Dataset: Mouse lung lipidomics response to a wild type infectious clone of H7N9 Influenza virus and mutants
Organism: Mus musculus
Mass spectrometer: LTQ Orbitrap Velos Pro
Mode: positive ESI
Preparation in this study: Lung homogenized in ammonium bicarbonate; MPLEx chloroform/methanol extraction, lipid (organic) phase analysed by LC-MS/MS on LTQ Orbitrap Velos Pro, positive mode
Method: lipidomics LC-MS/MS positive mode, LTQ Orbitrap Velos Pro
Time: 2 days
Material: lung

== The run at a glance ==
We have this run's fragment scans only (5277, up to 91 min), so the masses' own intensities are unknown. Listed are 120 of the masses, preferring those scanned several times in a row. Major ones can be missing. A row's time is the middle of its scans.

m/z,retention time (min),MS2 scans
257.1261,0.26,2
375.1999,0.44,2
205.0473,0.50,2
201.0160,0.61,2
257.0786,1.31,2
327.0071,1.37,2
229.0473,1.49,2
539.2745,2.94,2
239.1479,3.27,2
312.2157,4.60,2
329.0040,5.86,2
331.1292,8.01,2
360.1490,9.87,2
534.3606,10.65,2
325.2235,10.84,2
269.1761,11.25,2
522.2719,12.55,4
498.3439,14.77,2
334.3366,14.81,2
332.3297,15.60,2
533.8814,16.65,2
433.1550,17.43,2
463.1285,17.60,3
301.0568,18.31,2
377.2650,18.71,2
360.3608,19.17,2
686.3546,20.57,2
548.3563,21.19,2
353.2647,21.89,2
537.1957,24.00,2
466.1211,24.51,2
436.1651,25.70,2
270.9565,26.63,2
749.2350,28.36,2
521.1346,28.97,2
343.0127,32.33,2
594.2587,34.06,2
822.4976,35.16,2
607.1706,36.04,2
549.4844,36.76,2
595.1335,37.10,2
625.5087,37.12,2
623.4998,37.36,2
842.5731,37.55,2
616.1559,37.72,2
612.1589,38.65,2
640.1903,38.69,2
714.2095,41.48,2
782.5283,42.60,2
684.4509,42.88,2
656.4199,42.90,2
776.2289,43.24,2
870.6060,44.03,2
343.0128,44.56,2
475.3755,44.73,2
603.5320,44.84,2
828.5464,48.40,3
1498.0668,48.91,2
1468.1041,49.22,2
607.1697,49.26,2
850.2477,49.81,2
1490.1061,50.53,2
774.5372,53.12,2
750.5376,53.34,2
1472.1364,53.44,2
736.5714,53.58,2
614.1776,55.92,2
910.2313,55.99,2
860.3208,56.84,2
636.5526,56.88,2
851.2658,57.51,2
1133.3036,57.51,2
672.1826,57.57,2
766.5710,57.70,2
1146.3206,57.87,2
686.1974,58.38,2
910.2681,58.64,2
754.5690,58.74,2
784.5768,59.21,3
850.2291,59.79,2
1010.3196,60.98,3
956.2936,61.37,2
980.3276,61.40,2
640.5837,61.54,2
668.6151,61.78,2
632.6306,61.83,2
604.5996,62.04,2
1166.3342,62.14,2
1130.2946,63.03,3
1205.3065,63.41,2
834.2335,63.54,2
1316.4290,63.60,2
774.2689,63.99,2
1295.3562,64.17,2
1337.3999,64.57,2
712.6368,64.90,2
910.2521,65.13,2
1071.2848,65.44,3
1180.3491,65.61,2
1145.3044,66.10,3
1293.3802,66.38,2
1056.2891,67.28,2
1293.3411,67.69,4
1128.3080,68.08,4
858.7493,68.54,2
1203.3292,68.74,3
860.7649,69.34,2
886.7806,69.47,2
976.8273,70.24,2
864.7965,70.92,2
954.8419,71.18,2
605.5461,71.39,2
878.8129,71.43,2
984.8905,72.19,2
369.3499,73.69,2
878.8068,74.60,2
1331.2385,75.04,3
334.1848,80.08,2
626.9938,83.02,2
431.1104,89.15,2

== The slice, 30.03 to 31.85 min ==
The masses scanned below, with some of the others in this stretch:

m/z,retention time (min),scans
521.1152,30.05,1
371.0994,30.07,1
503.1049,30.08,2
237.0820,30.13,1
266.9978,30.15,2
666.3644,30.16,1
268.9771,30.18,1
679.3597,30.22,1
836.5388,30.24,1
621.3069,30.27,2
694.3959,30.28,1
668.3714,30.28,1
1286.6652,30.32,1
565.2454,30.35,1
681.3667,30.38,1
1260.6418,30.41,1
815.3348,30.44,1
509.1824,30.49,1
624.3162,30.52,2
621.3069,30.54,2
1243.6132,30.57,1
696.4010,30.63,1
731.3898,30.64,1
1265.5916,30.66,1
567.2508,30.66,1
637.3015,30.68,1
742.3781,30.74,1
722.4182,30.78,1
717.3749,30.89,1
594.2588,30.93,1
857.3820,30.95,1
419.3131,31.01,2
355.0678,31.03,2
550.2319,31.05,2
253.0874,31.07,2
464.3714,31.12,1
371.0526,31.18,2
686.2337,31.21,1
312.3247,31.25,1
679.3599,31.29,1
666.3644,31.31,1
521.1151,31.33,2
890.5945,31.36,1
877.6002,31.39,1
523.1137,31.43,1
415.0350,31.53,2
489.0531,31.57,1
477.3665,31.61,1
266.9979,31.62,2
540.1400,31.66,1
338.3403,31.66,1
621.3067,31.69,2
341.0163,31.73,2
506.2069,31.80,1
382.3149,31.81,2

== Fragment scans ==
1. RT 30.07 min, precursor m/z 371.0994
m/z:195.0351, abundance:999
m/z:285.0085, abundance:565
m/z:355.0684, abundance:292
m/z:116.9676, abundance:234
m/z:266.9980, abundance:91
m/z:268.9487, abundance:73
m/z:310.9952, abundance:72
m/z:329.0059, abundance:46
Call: Likely siloxane background ion.

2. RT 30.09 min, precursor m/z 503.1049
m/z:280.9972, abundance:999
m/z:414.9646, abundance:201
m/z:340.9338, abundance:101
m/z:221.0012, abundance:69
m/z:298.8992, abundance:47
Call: Likely siloxane background ion. This scan alone may not settle the call.

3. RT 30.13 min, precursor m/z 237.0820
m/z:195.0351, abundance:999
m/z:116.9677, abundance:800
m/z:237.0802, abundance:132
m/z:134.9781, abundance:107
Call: Likely inorganic or metal-containing ion.

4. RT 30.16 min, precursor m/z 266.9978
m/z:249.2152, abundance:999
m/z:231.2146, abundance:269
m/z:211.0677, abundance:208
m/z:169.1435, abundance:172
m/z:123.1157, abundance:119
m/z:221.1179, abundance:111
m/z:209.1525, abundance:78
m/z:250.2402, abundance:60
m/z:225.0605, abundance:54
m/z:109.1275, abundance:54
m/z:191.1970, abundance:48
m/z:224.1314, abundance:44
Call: Unassigned.

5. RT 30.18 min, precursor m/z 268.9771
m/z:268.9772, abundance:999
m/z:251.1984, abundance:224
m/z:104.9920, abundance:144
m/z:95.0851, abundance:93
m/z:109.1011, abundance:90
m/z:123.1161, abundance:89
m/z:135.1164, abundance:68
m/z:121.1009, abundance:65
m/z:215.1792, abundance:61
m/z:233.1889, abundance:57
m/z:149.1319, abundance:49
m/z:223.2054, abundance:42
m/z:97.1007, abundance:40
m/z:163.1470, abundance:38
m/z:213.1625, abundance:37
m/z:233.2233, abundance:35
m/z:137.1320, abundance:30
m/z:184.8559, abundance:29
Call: No annotation.

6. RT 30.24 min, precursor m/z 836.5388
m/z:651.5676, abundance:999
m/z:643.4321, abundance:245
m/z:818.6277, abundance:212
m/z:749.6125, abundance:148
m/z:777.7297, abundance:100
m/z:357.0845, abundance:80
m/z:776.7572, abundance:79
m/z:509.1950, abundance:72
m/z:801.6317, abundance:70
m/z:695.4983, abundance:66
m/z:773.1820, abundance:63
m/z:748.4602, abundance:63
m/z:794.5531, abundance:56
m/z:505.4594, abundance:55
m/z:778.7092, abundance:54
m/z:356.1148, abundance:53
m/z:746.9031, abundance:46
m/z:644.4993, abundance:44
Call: Composition C46H79NO10P+; not identified further. Likely class: Glycerophospholipids. This scan alone may not settle the call.
Annotated peaks: 505.4594 = C33H61O3+ | 643.4321 = C35H64O8P+ (loss of C11H15NO2) | 651.5676 = C44H75O3+ (loss of C2H4NO7P) | 695.4983 = C40H72O7P+ (loss of C6H7NO3)

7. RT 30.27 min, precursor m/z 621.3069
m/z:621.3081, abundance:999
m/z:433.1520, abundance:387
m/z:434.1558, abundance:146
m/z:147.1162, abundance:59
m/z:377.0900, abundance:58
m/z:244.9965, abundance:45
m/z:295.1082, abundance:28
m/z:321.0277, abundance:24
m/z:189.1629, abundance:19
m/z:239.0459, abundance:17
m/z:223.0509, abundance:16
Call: Ion C33H51O7P2+, likely [M+H]+ of C33H50O7P2; structure open. This scan alone may not settle the call.
Annotated peaks: 147.1162 = C11H15+ | 189.1629 = C14H21+ | 223.0509 = C11H12O3P+ | 239.0459 = C11H12O4P+ | 244.9965 = C5H11O7P2+ | 295.1082 = C15H20O4P+ | 321.0277 = C11H15O7P2+ | 377.0900 = C15H23O7P2+ | 433.1520 = C19H31O7P2+ (loss of C14H20) | 621.3081 = precursor
Ranked candidates for C33H50O7P2 [M+H]+: CC(C)(C)c1ccc(OP2OCC3(CO2)COP(=O)(Oc2ccc(C(C)(C)C)cc2C(C)(C)C)OC3)c(C(C)(C)C)c1: 29% | CC(C)(C)c1ccc(OP2(=O)OCC3(CO2)COP(=O)(c2ccc(C(C)(C)C)cc2C(C)(C)C)OC3)c(C(C)(C)C)c1 (in silico): 3% | something else: 68%

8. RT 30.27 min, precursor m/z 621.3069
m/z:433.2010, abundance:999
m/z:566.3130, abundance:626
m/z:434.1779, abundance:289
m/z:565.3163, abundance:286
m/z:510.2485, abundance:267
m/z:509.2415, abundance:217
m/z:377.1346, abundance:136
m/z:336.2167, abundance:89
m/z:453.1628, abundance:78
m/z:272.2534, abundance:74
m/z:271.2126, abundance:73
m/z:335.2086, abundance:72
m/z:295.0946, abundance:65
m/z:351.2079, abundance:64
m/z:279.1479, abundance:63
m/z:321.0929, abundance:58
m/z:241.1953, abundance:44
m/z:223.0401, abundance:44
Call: Composition C33H51O7P2+; not identified further. This scan alone may not settle the call.

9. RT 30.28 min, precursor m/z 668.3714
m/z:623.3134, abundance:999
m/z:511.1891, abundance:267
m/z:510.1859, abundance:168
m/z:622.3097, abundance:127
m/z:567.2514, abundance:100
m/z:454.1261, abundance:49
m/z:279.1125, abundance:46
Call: Neutral losses: C2H7N to 623.3134. Ranked ion formulas (unconfirmed): C31H59NO12P+, score 0.13.

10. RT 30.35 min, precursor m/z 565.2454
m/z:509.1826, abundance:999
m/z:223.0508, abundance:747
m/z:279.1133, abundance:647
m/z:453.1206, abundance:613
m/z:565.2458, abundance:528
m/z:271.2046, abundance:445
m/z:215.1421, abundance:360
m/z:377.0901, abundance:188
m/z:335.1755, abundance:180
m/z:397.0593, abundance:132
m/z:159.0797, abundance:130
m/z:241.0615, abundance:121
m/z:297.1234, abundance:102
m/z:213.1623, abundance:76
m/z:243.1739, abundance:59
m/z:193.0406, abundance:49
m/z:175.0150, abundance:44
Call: Tentative composition C29H43O7P2+.
Annotated peaks: 159.0797 = C11H11O+ | 175.0150 = C6H8O4P+ | 213.1623 = C16H21+ | 215.1421 = C15H19O+ | 223.0508 = C11H12O3P+ | 241.0615 = C11H14O4P+ | 243.1739 = C17H23O+ | 271.2046 = C19H27O+ | 279.1133 = C15H20O3P+ | 297.1234 = C15H22O4P+ | 335.1755 = C19H28O3P+ | 377.0901 = C15H23O7P2+ (loss of C14H20) | 397.0593 = C17H19O7P2+ (loss of C12H24) | 453.1206 = C21H27O7P2+ (loss of C8H16) | 509.1826 = C25H35O7P2+ (loss of C4H8) | 565.2458 = precursor

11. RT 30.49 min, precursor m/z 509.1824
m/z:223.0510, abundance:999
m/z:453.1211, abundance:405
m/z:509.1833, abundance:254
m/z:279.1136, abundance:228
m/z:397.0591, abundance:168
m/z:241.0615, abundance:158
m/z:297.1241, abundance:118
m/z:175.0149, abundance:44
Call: Likely metal adduct ion.

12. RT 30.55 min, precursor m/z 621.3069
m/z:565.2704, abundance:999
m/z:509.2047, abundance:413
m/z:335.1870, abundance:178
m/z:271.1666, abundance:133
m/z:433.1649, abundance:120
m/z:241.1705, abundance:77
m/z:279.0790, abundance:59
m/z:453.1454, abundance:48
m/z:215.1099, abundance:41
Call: Composition C33H51O7P2+; not identified further. This scan alone may not settle the call. Much of the strong signal is not assigned to this ion.

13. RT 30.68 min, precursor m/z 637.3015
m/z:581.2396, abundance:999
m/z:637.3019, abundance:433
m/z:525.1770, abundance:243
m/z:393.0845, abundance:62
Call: Neutral losses: C4H8 to 581.2396. Ranked ion formulas (unconfirmed): C29H49O15+, score 0.73. If right, neutral C29H48O15, [M+H]+. Assuming C29H49O15+: assigned product ions: 581.2396 C25H41O15+, 525.1770 C21H33O15+, 393.0845 C11H21O15+.

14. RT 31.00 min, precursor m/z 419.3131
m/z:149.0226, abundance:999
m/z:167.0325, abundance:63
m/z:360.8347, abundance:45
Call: Ion C26H43O4+, likely [M+H]+ of C26H42O4; structure open. Likely class: Benzene and substituted derivatives.
Annotated peaks: 149.0226 = C8H5O3+ | 167.0325 = C8H7O4+
Ranked candidates for C26H42O4 [M+H]+: Diisononyl phthalate, CC(C)CCCCCCOC(=O)c1ccccc1C(=O)OCCCCCCC(C)C: 29% | Dinonyl phthalate, CCCCCCCCCOC(=O)c1ccccc1C(=O)OCCCCCCCCC: 6% | Octyl decyl phthalate, CCCCCCCCCCOC(=O)c1ccccc1C(=O)OCCCCCCCC: 5% | 2-(2-methylheptadecan-9-yloxycarbonyl)benzoic acid, CCCCCCCCC(CCCCCCC(C)C)OC(=O)c1ccccc1C(=O)O: 3% | something else: 57%

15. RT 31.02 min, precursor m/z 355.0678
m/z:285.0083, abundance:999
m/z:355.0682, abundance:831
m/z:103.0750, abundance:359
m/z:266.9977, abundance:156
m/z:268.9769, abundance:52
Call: Likely siloxane background ion.

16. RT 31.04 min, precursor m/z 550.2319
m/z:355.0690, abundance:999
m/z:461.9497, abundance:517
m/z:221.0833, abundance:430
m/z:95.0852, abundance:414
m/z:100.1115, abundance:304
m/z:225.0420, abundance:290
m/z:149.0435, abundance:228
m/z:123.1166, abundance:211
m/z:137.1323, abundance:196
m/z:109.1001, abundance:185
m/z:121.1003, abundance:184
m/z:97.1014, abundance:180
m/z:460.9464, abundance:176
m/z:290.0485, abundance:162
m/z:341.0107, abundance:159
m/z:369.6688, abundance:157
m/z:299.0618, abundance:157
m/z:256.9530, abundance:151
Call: By mass alone: 137.1323 C10H17+, 123.1166 C9H15+, 121.1003 C9H13+, 109.1001 C8H13+, 100.1115 C6H14N+, 97.1014 C7H13+, 95.0852 C7H11+.

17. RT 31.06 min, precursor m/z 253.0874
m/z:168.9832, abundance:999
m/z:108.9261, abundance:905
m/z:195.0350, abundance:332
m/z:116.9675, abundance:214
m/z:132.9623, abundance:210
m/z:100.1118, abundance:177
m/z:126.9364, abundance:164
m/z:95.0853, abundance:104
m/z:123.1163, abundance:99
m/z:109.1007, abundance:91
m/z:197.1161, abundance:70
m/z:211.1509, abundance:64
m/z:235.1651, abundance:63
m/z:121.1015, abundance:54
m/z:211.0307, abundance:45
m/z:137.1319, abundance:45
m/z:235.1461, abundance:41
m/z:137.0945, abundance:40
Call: By mass alone: 123.1163 C9H15+, 109.1007 C8H13+, 95.0853 C7H11+.

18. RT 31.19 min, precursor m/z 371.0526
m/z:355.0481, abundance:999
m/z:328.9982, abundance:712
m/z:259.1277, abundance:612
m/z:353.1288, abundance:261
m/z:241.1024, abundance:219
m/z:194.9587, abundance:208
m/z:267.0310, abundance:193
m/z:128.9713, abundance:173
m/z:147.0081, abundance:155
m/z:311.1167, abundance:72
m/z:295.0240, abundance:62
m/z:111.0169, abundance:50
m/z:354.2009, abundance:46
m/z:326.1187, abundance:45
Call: Likely metal adduct ion. This scan alone may not settle the call.

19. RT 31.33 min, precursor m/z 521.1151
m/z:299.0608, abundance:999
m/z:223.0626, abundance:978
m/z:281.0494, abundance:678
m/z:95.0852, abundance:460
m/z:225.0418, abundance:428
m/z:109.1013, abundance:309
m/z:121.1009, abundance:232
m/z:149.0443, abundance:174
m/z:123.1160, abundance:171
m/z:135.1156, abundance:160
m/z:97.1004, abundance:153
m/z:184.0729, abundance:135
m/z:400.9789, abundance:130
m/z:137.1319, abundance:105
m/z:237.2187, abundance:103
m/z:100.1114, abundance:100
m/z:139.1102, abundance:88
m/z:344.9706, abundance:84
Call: By mass alone: 137.1319 C10H17+, 135.1156 C10H15+, 123.1160 C9H15+, 121.1009 C9H13+, 109.1013 C8H13+, 100.1114 C6H14N+, 97.1004 C7H13+, 95.0852 C7H11+.

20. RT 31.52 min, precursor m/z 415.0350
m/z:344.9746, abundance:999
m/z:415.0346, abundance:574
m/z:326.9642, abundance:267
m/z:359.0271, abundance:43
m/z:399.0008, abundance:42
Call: Likely inorganic or metal-containing ion.

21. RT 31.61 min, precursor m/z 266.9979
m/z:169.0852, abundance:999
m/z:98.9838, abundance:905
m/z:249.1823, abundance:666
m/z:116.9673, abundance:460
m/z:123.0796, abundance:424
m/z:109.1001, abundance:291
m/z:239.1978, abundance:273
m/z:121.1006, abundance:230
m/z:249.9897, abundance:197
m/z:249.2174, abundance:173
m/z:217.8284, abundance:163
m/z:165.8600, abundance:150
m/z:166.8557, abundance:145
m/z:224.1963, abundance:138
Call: No confident match or formula.

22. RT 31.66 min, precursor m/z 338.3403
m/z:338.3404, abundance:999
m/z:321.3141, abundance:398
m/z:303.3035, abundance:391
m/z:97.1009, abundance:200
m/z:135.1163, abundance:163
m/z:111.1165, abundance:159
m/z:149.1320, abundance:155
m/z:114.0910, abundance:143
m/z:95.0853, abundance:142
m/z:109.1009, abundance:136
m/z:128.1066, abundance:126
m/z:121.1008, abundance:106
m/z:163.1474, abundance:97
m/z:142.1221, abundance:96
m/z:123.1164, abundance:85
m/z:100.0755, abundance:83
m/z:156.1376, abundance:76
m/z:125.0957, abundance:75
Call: Ion C22H44NO+, likely [M+H]+ of C22H43NO; structure open. Likely class: Fatty Acyls.
Annotated peaks: 95.0853 = C7H11+ | 97.1009 = C7H13+ | 100.0755 = C5H10NO+ | 109.1009 = C8H13+ | 111.1165 = C8H15+ | 114.0910 = C6H12NO+ | 121.1008 = C9H13+ | 123.1164 = C9H15+ | 125.0957 = C8H13O+ | 128.1066 = C7H14NO+ | 135.1163 = C10H15+ | 142.1221 = C8H16NO+ (loss of C14H28) | 149.1320 = C11H17+ | 156.1376 = C9H18NO+ (loss of C13H26) | 163.1474 = C12H19+ | 303.3035 = C22H39+ (loss of H2O + NH3) | 321.3141 = C22H41O+ (loss of NH3) | 338.3404 = precursor

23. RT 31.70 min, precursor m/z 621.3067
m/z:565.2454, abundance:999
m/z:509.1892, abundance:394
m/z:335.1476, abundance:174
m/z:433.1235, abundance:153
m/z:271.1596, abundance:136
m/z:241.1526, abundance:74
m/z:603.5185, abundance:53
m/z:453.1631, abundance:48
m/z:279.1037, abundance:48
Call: Ion C33H51O7P2+, likely [M+H]+ of C33H50O7P2; structure open. Likely class: Benzene and substituted derivatives. This scan alone may not settle the call.
Annotated peaks: 565.2454 = C29H43O7P2+ (loss of C4H8)
Ranked candidates for C33H50O7P2 [M+H]+: CC(C)(C)c1ccc(OP2OCC3(CO2)COP(=O)(Oc2ccc(C(C)(C)C)cc2C(C)(C)C)OC3)c(C(C)(C)C)c1: 29% | CC(C)(C)c1ccc(OP2(=O)OCC3(CO2)COP(=O)(c2ccc(C(C)(C)C)cc2C(C)(C)C)OC3)c(C(C)(C)C)c1 (in silico): 3% | something else: 68%

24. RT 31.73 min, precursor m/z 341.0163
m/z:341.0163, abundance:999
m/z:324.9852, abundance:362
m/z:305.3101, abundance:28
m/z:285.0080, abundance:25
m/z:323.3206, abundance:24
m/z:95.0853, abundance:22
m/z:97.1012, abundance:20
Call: By mass alone: 97.1012 C7H13+, 95.0853 C7H11+.

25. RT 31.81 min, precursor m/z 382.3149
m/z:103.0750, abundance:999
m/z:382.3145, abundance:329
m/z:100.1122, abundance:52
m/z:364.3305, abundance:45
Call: By mass alone: 100.1122 C6H14N+.

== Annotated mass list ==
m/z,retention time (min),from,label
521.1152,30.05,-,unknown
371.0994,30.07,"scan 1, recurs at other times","probably a siloxane background ion (perhaps background, or a peak's tail)"
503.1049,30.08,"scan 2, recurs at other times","probably a siloxane background ion (perhaps background, or a peak's tail)"
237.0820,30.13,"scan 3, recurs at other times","probably an inorganic or metal-containing ion (perhaps background, or a peak's tail)"
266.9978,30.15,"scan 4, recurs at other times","unknown (perhaps background, or a peak's tail)"
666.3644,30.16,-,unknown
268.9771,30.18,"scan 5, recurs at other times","unknown (perhaps background, or a peak's tail)"
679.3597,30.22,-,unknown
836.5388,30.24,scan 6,probably C46H79NO10P+
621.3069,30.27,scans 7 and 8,probably C33H50O7P2 [M+H]+
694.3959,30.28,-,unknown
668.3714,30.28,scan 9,unknown
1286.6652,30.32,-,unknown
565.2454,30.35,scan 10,tentatively C29H43O7P2+
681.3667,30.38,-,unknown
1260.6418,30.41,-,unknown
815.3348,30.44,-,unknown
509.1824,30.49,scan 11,probably a metal adduct ion
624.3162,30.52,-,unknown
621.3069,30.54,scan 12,probably C33H51O7P2+ (the spectrum may be mixed)
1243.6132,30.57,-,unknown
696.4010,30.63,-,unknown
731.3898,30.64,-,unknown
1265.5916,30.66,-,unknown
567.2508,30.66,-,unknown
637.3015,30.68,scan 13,unknown
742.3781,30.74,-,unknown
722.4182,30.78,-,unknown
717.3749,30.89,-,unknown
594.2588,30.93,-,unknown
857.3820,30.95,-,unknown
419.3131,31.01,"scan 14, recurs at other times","probably C26H42O4 [M+H]+ (perhaps background, or a peak's tail)"
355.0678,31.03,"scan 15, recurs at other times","probably a siloxane background ion (perhaps background, or a peak's tail)"
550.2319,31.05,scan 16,unknown
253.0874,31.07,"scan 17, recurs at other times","unknown (perhaps background, or a peak's tail)"
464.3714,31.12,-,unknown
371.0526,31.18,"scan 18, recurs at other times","probably a metal adduct ion (perhaps background, or a peak's tail)"
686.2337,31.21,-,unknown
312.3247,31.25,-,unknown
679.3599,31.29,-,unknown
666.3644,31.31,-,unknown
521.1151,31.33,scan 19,unknown
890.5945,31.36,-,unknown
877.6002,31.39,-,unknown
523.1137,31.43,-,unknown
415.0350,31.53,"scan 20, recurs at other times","probably an inorganic or metal-containing ion (perhaps background, or a peak's tail)"
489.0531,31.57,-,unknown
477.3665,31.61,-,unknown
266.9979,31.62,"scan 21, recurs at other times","unknown (perhaps background, or a peak's tail)"
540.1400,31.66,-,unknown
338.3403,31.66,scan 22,probably C22H43NO [M+H]+
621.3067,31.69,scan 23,probably C33H50O7P2 [M+H]+
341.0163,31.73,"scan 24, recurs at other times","unknown (perhaps background, or a peak's tail)"
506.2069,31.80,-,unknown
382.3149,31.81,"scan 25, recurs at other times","unknown (perhaps background, or a peak's tail)"